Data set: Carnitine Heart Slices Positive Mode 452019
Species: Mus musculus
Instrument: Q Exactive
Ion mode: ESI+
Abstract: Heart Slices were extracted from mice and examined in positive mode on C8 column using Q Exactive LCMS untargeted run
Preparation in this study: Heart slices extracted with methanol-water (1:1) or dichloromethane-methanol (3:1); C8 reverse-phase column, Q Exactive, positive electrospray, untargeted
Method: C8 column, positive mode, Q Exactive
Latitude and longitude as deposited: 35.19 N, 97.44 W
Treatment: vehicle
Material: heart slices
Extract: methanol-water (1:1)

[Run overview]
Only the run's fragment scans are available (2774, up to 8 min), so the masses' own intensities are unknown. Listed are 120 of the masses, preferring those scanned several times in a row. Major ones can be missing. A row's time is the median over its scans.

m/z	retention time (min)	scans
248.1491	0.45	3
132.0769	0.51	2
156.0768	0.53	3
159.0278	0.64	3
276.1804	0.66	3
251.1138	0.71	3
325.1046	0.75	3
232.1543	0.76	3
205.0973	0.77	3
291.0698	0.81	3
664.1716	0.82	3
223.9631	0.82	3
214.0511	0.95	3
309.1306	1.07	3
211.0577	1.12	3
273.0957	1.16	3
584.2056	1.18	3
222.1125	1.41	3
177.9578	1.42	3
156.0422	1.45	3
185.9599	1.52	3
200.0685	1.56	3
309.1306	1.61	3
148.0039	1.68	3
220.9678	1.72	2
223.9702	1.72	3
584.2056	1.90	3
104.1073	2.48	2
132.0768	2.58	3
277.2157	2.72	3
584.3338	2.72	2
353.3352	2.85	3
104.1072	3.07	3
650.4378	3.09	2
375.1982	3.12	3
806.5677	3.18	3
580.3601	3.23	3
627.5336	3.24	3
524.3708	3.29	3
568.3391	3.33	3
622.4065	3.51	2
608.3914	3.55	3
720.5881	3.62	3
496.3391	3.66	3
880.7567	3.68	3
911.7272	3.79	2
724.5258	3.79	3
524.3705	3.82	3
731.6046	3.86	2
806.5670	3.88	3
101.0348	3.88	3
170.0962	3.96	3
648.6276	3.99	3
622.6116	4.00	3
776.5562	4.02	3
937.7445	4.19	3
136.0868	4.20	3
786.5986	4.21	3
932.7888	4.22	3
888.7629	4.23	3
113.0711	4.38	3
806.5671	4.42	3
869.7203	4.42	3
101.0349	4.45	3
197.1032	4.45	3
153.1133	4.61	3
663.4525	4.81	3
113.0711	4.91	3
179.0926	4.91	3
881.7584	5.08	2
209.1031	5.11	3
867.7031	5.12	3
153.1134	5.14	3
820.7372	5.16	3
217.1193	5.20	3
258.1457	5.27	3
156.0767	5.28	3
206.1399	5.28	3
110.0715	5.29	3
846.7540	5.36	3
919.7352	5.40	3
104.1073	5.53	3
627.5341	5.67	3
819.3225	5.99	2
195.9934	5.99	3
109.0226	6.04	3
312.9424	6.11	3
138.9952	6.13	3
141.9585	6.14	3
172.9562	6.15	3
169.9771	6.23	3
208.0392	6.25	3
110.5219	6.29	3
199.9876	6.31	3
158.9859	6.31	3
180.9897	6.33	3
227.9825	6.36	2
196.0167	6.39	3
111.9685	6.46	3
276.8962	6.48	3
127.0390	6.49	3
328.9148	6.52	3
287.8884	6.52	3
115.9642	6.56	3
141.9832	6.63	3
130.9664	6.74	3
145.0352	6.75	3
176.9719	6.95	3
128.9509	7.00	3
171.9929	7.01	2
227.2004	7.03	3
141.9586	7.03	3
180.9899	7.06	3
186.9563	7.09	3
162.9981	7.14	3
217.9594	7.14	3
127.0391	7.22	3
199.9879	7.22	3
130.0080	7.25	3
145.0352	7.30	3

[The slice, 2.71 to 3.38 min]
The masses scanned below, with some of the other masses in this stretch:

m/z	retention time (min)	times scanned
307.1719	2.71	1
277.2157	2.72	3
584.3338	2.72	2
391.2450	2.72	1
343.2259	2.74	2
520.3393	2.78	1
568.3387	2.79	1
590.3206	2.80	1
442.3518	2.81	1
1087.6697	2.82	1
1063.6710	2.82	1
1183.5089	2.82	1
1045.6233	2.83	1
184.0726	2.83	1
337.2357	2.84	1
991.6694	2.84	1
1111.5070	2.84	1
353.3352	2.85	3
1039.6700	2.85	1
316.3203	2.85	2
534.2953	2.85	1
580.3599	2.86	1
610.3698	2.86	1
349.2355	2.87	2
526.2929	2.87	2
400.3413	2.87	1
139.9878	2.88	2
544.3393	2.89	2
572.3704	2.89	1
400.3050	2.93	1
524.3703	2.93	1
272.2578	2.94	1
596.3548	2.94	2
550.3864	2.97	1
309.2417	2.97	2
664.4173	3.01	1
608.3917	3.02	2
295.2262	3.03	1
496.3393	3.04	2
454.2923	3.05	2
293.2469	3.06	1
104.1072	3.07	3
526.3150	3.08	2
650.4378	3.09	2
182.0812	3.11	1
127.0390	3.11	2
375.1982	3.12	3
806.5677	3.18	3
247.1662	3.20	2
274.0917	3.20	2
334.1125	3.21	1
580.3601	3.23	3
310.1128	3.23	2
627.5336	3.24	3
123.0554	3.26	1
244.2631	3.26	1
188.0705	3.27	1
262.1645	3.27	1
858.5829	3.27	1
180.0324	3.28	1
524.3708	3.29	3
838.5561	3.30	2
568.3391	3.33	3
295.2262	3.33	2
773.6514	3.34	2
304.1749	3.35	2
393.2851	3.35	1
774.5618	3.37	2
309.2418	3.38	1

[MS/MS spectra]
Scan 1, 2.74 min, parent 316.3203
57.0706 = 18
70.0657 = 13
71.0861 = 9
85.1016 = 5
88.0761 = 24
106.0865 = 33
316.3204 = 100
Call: The ion is C19H42NO2+. Confidence 1.00.
Peaks:
- 316.3204 C19H42NO2+ (precursor)
- 85.1016 C6H13+
- 71.0861 C5H11+
- 57.0706 C4H9+

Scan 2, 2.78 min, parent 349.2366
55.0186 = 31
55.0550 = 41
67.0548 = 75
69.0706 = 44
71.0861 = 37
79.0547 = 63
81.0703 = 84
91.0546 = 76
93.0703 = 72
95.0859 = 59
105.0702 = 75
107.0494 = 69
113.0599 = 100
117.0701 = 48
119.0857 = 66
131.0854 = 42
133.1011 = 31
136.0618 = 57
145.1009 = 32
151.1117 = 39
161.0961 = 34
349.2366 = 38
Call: The ion is C21H33O4+. Confidence 1.00.
Peaks:
- 349.2366 C21H33O4+ (precursor)
- 161.0961 C11H13O+
- 151.1117 C10H15O+
- 145.1009 C11H13+
- 133.1011 C10H13+
- 131.0854 C10H11+
- 119.0857 C9H11+
- 117.0701 C9H9+
- 113.0599 C6H9O2+
- 107.0494 C7H7O+
- 105.0702 C8H9+
- 95.0859 C7H11+
- 93.0703 C7H9+
- 91.0546 C7H7+
- 81.0703 C6H9+
- 79.0547 C6H7+
- 71.0861 C5H11+
- 69.0706 C5H9+
- 67.0548 C5H7+
- 55.0550 C4H7+
- 55.0186 C3H3O+

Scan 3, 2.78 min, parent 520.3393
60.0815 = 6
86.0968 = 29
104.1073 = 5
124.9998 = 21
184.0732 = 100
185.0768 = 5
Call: Lipid: LPC 18:2 (C26H50NO7P, [M+H]+). The chain is known only by its carbons and double bonds.
Peaks:
- 184.0732 C5H15NO4P+
- 124.9998 C2H6O4P+
- 104.1073 C5H14NO+
- 86.0968 C5H12N+
- 60.0815 C3H10N+

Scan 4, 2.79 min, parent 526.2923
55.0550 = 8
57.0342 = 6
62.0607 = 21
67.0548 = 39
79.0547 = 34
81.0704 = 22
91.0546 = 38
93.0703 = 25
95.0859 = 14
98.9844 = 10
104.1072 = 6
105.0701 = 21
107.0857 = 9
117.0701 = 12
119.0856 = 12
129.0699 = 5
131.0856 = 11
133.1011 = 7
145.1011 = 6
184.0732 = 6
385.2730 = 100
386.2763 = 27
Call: The ion is C27H45NO7P+. Confidence 1.00. Class: Glycerophospholipids.
Peaks:
- 184.0732 C5H15NO4P+
- 145.1011 C11H13+
- 133.1011 C10H13+
- 131.0856 C10H11+
- 129.0699 C10H9+
- 119.0856 C9H11+
- 117.0701 C9H9+
- 107.0857 C8H11+
- 105.0701 C8H9+
- 104.1072 C5H14NO+
- 98.9844 H4O4P+
- 95.0859 C7H11+
- 93.0703 C7H9+
- 91.0546 C7H7+
- 81.0704 C6H9+
- 79.0547 C6H7+
- 67.0548 C5H7+
- 62.0607 C2H8NO+
- 57.0342 C3H5O+
- 55.0550 C4H7+

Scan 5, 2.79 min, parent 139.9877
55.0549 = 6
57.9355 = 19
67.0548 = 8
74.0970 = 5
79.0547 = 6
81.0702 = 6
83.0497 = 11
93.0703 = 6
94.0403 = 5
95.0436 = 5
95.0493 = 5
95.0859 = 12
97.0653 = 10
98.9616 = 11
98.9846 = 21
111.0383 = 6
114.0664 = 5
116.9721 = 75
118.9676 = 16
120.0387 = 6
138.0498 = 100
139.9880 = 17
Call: No confident formula. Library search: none.

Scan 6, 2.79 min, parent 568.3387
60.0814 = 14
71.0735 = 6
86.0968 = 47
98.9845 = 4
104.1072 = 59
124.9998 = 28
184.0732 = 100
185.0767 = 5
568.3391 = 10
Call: Fragments are those of a lysophosphatidylcholine. Mass fits LPC 22:6, C30H50NO7P, as [M+H]+. The chain is known only by its carbons and double bonds.
Peaks:
- 568.3391 C30H51NO7P+ (precursor)
- 184.0732 C5H15NO4P+
- 124.9998 C2H6O4P+
- 104.1072 C5H14NO+
- 98.9845 H4O4P+
- 86.0968 C5H12N+
- 60.0814 C3H10N+

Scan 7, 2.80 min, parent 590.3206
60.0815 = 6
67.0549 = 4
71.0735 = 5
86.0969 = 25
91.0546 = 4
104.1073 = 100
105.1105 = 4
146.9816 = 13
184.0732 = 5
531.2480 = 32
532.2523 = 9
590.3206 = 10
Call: Appears at about the same time as scan 6, and together they fit one molecule, C30H50NO7P, as [M+H]+ there and [M+Na]+ here. A weak lead: LPC 22:6, C30H50NO7P, [M+Na]+. Confidence 0.70.
Peaks:
- 590.3206 C30H50NNaO7P+ (precursor)
- 531.2480 C27H41NaO7P+ (C3H9N lost)
- 146.9816 C2H5NaO4P+
- 104.1073 C5H14NO+
- 91.0546 C7H7+
- 86.0969 C5H12N+
- 67.0549 C5H7+
- 60.0815 C3H10N+

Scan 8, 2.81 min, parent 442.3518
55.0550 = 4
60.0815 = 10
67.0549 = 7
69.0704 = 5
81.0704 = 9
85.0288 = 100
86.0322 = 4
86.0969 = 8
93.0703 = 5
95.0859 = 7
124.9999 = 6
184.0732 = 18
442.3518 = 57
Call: Level 3: CAR 18:1;O | C25H47NO5 | [M+H]+.
Peaks:
- 442.3518 C25H48NO5+ (precursor)
- 95.0859 C7H11+
- 93.0703 C7H9+
- 86.0969 C5H12N+
- 85.0288 C4H5O2+
- 81.0704 C6H9+
- 69.0704 C5H9+
- 67.0549 C5H7+
- 60.0815 C3H10N+
- 55.0550 C4H7+

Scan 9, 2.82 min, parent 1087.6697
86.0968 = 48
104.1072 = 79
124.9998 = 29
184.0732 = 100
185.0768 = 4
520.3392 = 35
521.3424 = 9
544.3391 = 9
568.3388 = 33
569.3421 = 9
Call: Best ion formula, uncertain: C56H101N2O14P2+. Confidence 0.59.
Peaks:
- 184.0732 C5H15NO4P+
- 124.9998 C2H6O4P+
- 104.1072 C5H14NO+
- 86.0968 C5H12N+

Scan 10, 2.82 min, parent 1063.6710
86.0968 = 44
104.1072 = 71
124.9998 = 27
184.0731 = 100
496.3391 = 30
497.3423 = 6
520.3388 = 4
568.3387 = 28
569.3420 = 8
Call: Best ion formula, uncertain: C54H101N2O14P2+. Confidence 0.51.
Peaks:
- 184.0731 C5H15NO4P+
- 124.9998 C2H6O4P+
- 104.1072 C5H14NO+
- 86.0968 C5H12N+

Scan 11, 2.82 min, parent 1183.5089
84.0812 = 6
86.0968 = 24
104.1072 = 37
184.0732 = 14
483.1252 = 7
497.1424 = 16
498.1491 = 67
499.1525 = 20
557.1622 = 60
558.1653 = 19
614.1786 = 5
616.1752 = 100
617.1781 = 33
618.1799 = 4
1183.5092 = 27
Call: By mass alone: 104.1072 C5H14NO+, 86.0968 C5H12N+, 84.0812 C5H10N+. No confident formula. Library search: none.

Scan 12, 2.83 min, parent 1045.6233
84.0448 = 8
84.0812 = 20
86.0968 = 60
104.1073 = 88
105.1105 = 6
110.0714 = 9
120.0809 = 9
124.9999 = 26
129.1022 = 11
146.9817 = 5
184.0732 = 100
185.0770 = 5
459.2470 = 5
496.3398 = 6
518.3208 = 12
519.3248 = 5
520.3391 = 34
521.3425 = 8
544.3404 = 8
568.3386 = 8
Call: By mass alone: 120.0809 C8H10N+, 110.0714 C5H8N3+, 104.1073 C5H14NO+, 86.0968 C5H12N+, 84.0812 C5H10N+, 84.0448 C4H6NO+. No confident formula. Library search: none.

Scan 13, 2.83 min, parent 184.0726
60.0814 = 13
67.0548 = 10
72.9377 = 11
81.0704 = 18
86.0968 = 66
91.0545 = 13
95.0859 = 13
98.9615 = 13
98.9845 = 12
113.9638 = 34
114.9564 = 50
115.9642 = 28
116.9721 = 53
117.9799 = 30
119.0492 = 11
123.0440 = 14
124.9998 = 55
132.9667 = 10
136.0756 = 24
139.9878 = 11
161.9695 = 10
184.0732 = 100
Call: The ion is C5H15NO4P+. May be an in-source fragment.

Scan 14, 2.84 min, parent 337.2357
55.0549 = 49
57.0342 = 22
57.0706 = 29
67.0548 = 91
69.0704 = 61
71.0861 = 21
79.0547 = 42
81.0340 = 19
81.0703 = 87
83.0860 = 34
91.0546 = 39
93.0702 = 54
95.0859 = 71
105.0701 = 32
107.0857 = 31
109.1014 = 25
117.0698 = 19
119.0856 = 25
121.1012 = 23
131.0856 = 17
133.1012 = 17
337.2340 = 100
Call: By mass alone: 133.1012 C10H13+, 131.0856 C10H11+, 121.1012 C9H13+, 119.0856 C9H11+, 117.0698 C9H9+, 109.1014 C8H13+, 107.0857 C8H11+, 105.0701 C8H9+, 95.0859 C7H11+, 93.0702 C7H9+, 91.0546 C7H7+, 83.0860 C6H11+, 81.0703 C6H9+, 81.0340 C5H5O+, 79.0547 C6H7+, 71.0861 C5H11+, 69.0704 C5H9+, 67.0548 C5H7+, 57.0706 C4H9+, 57.0342 C3H5O+, 55.0549 C4H7+. No confident formula. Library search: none.

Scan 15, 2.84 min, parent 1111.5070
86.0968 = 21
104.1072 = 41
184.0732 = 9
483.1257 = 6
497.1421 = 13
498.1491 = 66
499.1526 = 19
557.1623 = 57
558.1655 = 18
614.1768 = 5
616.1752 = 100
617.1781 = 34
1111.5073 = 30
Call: By mass alone: 104.1072 C5H14NO+, 86.0968 C5H12N+. No confident formula. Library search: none.

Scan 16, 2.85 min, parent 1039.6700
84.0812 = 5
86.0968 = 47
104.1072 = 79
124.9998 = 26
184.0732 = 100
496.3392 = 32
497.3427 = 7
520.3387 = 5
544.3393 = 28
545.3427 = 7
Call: Appears at about the same time as scan 3, and together they fit one molecule, C26H50NO7P, as [M+H]+ there and [2M+H]+ here. So this ion is probably C52H101N2O14P2+.
Peaks:
- 184.0732 C5H15NO4P+
- 124.9998 C2H6O4P+
- 104.1072 C5H14NO+
- 86.0968 C5H12N+
- 84.0812 C5H10N+

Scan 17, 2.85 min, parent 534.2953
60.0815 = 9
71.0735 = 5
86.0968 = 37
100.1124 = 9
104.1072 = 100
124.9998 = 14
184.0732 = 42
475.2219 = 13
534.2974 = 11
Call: Probably LPC 16:0, C24H50NO7P, as [M+K]+. Another ion of the same compound would help confirm this. Confidence 0.77.
Peaks:
- 534.2974 C24H50KNO7P+ (precursor)
- 475.2219 C21H41KO7P+ (C3H9N lost)
- 104.1072 C5H14NO+
- 100.1124 C6H14N+
- 86.0968 C5H12N+
- 60.0815 C3H10N+

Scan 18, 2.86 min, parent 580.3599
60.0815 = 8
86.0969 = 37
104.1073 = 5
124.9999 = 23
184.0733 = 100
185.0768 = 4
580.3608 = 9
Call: C28H55NO9P+; most likely C28H54NO9P as [M+H]+. No structure assigned. Confidence 0.80. Class: Glycerophospholipids.
Peaks:
- 580.3608 C28H55NO9P+ (precursor)
- 184.0733 C5H15NO4P+
- 124.9999 C2H6O4P+
- 104.1073 C5H14NO+
- 86.0969 C5H12N+
- 60.0815 C3H10N+

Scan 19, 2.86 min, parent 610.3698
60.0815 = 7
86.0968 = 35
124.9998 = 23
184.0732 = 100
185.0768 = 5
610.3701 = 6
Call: A weak lead: PC 21:1;O2, C29H56NO10P, [M+H]+. Confidence 0.97.
Peaks:
- 610.3701 C29H57NO10P+ (precursor)
- 184.0732 C5H15NO4P+
- 124.9998 C2H6O4P+
- 86.0968 C5H12N+
- 60.0815 C3H10N+

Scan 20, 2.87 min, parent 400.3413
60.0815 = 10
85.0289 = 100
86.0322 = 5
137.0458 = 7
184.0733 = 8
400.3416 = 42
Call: The ion is C23H46NO4+. Confidence 1.00. Class: Fatty Acyls.
Peaks:
- 400.3416 C23H46NO4+ (precursor)
- 85.0289 C4H5O2+
- 60.0815 C3H10N+

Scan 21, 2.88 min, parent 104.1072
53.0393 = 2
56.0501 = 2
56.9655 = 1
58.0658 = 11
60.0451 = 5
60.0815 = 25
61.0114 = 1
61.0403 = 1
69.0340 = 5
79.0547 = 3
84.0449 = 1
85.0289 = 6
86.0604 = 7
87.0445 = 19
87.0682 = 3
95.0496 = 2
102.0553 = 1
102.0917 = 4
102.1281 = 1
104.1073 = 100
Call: Best ion formula, uncertain: C5H14NO+. May be an in-source fragment.

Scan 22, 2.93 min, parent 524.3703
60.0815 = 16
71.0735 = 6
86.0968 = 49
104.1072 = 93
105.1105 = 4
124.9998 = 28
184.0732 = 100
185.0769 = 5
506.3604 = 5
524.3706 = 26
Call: Level 3: LPC 18:0 | C26H54NO7P | [M+H]+.
Peaks:
- 524.3706 C26H55NO7P+ (precursor)
- 506.3604 C26H53NO6P+ (H2O lost)
- 184.0732 C5H15NO4P+
- 124.9998 C2H6O4P+
- 104.1072 C5H14NO+
- 86.0968 C5H12N+
- 60.0815 C3H10N+

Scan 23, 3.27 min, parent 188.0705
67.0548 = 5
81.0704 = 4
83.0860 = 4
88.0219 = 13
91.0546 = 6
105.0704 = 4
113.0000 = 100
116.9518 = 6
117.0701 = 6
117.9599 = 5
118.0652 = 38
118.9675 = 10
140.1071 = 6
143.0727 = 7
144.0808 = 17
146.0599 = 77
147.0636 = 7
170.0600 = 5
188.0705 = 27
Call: The ion is C11H10NO2+. Confidence 1.00.
Peaks:
- 188.0705 C11H10NO2+ (precursor)
- 170.0600 C11H8NO+ (H2O lost)
- 146.0599 C9H8NO+ (C2H2O lost)
- 144.0808 C10H10N+ (CO2 lost)
- 118.0652 C8H8N+ (C3H2O2 lost)
- 117.0701 C9H9+ (C2HNO2 lost)
- 105.0704 C8H9+ (C3HNO2 lost)
- 91.0546 C7H7+ (C4H3NO2 lost)
- 67.0548 C5H7+

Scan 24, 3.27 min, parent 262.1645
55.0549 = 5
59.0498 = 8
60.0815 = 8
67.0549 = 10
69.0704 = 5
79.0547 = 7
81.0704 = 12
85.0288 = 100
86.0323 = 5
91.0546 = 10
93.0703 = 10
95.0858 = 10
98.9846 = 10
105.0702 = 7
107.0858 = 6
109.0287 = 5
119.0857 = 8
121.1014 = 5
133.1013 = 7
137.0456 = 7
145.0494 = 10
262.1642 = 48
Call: Level 3: CAR 5:0;O | C12H23NO5 | [M+H]+.
Peaks:
- 262.1642 C12H24NO5+ (precursor)
- 145.0494 C6H9O4+
- 137.0456 C4H9O5+
- 133.1013 C10H13+
- 121.1014 C9H13+
- 119.0857 C9H11+
- 109.0287 C6H5O2+
- 107.0858 C8H11+
- 105.0702 C8H9+
- 95.0858 C7H11+
- 93.0703 C7H9+
- 91.0546 C7H7+
- 85.0288 C4H5O2+
- 81.0704 C6H9+
- 79.0547 C6H7+
- 69.0704 C5H9+
- 67.0549 C5H7+
- 60.0815 C3H10N+
- 59.0498 C3H7O+
- 55.0549 C4H7+

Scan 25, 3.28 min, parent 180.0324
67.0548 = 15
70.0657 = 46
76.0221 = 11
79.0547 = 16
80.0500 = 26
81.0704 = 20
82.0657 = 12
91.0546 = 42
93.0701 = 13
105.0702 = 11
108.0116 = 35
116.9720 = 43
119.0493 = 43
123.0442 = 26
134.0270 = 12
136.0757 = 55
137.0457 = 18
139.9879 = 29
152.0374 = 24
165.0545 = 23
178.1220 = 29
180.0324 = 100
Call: Best ion formula, uncertain: C5H10NO4S+. The call may need more than this one scan. Some main peaks are unassigned, so the spectrum may be mixed.

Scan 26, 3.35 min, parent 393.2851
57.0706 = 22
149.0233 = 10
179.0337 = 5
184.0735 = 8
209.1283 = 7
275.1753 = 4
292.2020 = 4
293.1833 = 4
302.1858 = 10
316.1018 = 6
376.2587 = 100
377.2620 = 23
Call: Best ion formula, uncertain: C21H37N4O3+. Confidence 0.56.
Peaks:
- 376.2587 C21H34N3O3+ (NH3 lost)
- 292.2020 C16H26N3O2+
- 275.1753 C16H23N2O2+
- 209.1283 C11H17N2O2+
- 149.0233 C8H5O3+
- 57.0706 C4H9+

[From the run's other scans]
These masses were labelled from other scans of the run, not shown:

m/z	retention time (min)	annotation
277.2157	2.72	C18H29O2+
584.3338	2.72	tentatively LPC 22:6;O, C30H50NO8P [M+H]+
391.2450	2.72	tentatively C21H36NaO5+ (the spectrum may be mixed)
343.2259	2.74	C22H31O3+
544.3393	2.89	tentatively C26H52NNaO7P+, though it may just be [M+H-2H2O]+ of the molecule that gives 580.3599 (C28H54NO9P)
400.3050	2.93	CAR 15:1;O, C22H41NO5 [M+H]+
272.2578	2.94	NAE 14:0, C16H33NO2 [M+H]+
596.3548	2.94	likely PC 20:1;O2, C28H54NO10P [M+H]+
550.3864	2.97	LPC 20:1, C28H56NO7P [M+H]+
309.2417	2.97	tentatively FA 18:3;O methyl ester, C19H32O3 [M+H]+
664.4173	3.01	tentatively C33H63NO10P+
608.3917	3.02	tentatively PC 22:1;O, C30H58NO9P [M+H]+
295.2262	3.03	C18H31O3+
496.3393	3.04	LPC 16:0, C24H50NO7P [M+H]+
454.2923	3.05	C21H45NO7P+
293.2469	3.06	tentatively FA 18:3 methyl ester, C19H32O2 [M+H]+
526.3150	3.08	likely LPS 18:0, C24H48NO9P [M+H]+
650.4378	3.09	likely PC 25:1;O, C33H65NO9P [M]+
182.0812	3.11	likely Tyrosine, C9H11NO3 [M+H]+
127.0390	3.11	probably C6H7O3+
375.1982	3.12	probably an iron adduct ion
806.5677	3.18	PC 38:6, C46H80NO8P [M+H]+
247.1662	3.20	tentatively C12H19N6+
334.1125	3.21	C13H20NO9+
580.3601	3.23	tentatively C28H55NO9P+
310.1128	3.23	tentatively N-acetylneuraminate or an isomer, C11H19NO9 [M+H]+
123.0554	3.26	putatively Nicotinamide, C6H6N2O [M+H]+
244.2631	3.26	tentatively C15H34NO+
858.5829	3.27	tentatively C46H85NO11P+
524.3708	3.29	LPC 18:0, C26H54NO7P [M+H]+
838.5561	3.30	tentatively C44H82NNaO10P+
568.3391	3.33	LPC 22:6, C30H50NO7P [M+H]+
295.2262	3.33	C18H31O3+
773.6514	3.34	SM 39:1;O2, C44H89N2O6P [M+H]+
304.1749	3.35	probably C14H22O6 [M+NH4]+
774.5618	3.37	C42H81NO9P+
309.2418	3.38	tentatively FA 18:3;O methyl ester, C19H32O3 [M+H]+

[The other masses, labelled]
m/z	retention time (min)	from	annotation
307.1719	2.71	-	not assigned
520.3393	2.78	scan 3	LPC 18:2, C26H50NO7P [M+H]+
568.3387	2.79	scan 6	LPC 22:6, C30H50NO7P [M+H]+
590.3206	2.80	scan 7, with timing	probably [M+Na]+ of the molecule that gives 568.3387 (LPC 22:6)
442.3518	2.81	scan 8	CAR 18:1;O, C25H47NO5 [M+H]+
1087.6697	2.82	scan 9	tentatively C56H101N2O14P2+
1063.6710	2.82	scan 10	tentatively C54H101N2O14P2+
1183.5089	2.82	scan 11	not assigned
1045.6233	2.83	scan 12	not assigned
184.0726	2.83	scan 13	probably C5H15NO4P+
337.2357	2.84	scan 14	not assigned
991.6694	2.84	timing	probably [2M+H]+ of the molecule that gives 534.2953 (likely LPC 16:0)
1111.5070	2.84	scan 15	not assigned
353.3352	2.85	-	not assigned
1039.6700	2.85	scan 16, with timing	probably [2M+H]+ of the molecule that gives 520.3393 (LPC 18:2)
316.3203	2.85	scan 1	C19H42NO2+
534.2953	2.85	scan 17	likely LPC 16:0, C24H50NO7P [M+K]+
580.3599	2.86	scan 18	probably C28H54NO9P [M+H]+
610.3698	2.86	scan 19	tentatively PC 21:1;O2, C29H56NO10P [M+H]+
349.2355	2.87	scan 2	C21H33O4+
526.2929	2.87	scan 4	C27H45NO7P+
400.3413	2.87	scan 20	C23H46NO4+
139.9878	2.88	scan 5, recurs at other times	not assigned (perhaps background, or a peak's tail)
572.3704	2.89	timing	probably [M+Na]+ of the molecule that gives 550.3864 (LPC 20:1)
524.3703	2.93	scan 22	LPC 18:0, C26H54NO7P [M+H]+
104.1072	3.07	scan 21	tentatively C5H14NO+
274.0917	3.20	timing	probably [M+H-2H2O]+ of the molecule that gives 310.1128 (tentatively N-acetylneuraminate or an isomer)
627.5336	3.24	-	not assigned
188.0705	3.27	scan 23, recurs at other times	C11H10NO2+ (perhaps background, or a peak's tail)
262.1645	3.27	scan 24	CAR 5:0;O, C12H23NO5 [M+H]+
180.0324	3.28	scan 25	tentatively C5H10NO4S+ (the spectrum may be mixed)
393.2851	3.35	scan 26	tentatively C21H37N4O3+

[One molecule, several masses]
- At 2.78 min, 2 masses probably come from one molecule, LPC 18:2 (C26H50NO7P): 520.3393 [M+H]+ and 1039.6700 [2M+H]+.
- At 2.79 min, 2 masses probably come from one molecule, LPC 22:6 (C30H50NO7P): 568.3387 [M+H]+ and 590.3206 [M+Na]+.
- At 2.85 min, 2 masses probably come from one molecule, likely LPC 16:0 (C24H50NO7P): 534.2953 [M+K]+ and 991.6694 [2M+H]+.
- At 2.97 min, 2 masses probably come from one molecule, LPC 20:1 (C28H56NO7P): 550.3864 [M+H]+ and 572.3704 [M+Na]+.
- At 3.23 min, 2 masses probably come from one molecule, tentatively N-acetylneuraminate or an isomer (C11H19NO9): 310.1128 [M+H]+ and 274.0917 [M+H-2H2O]+.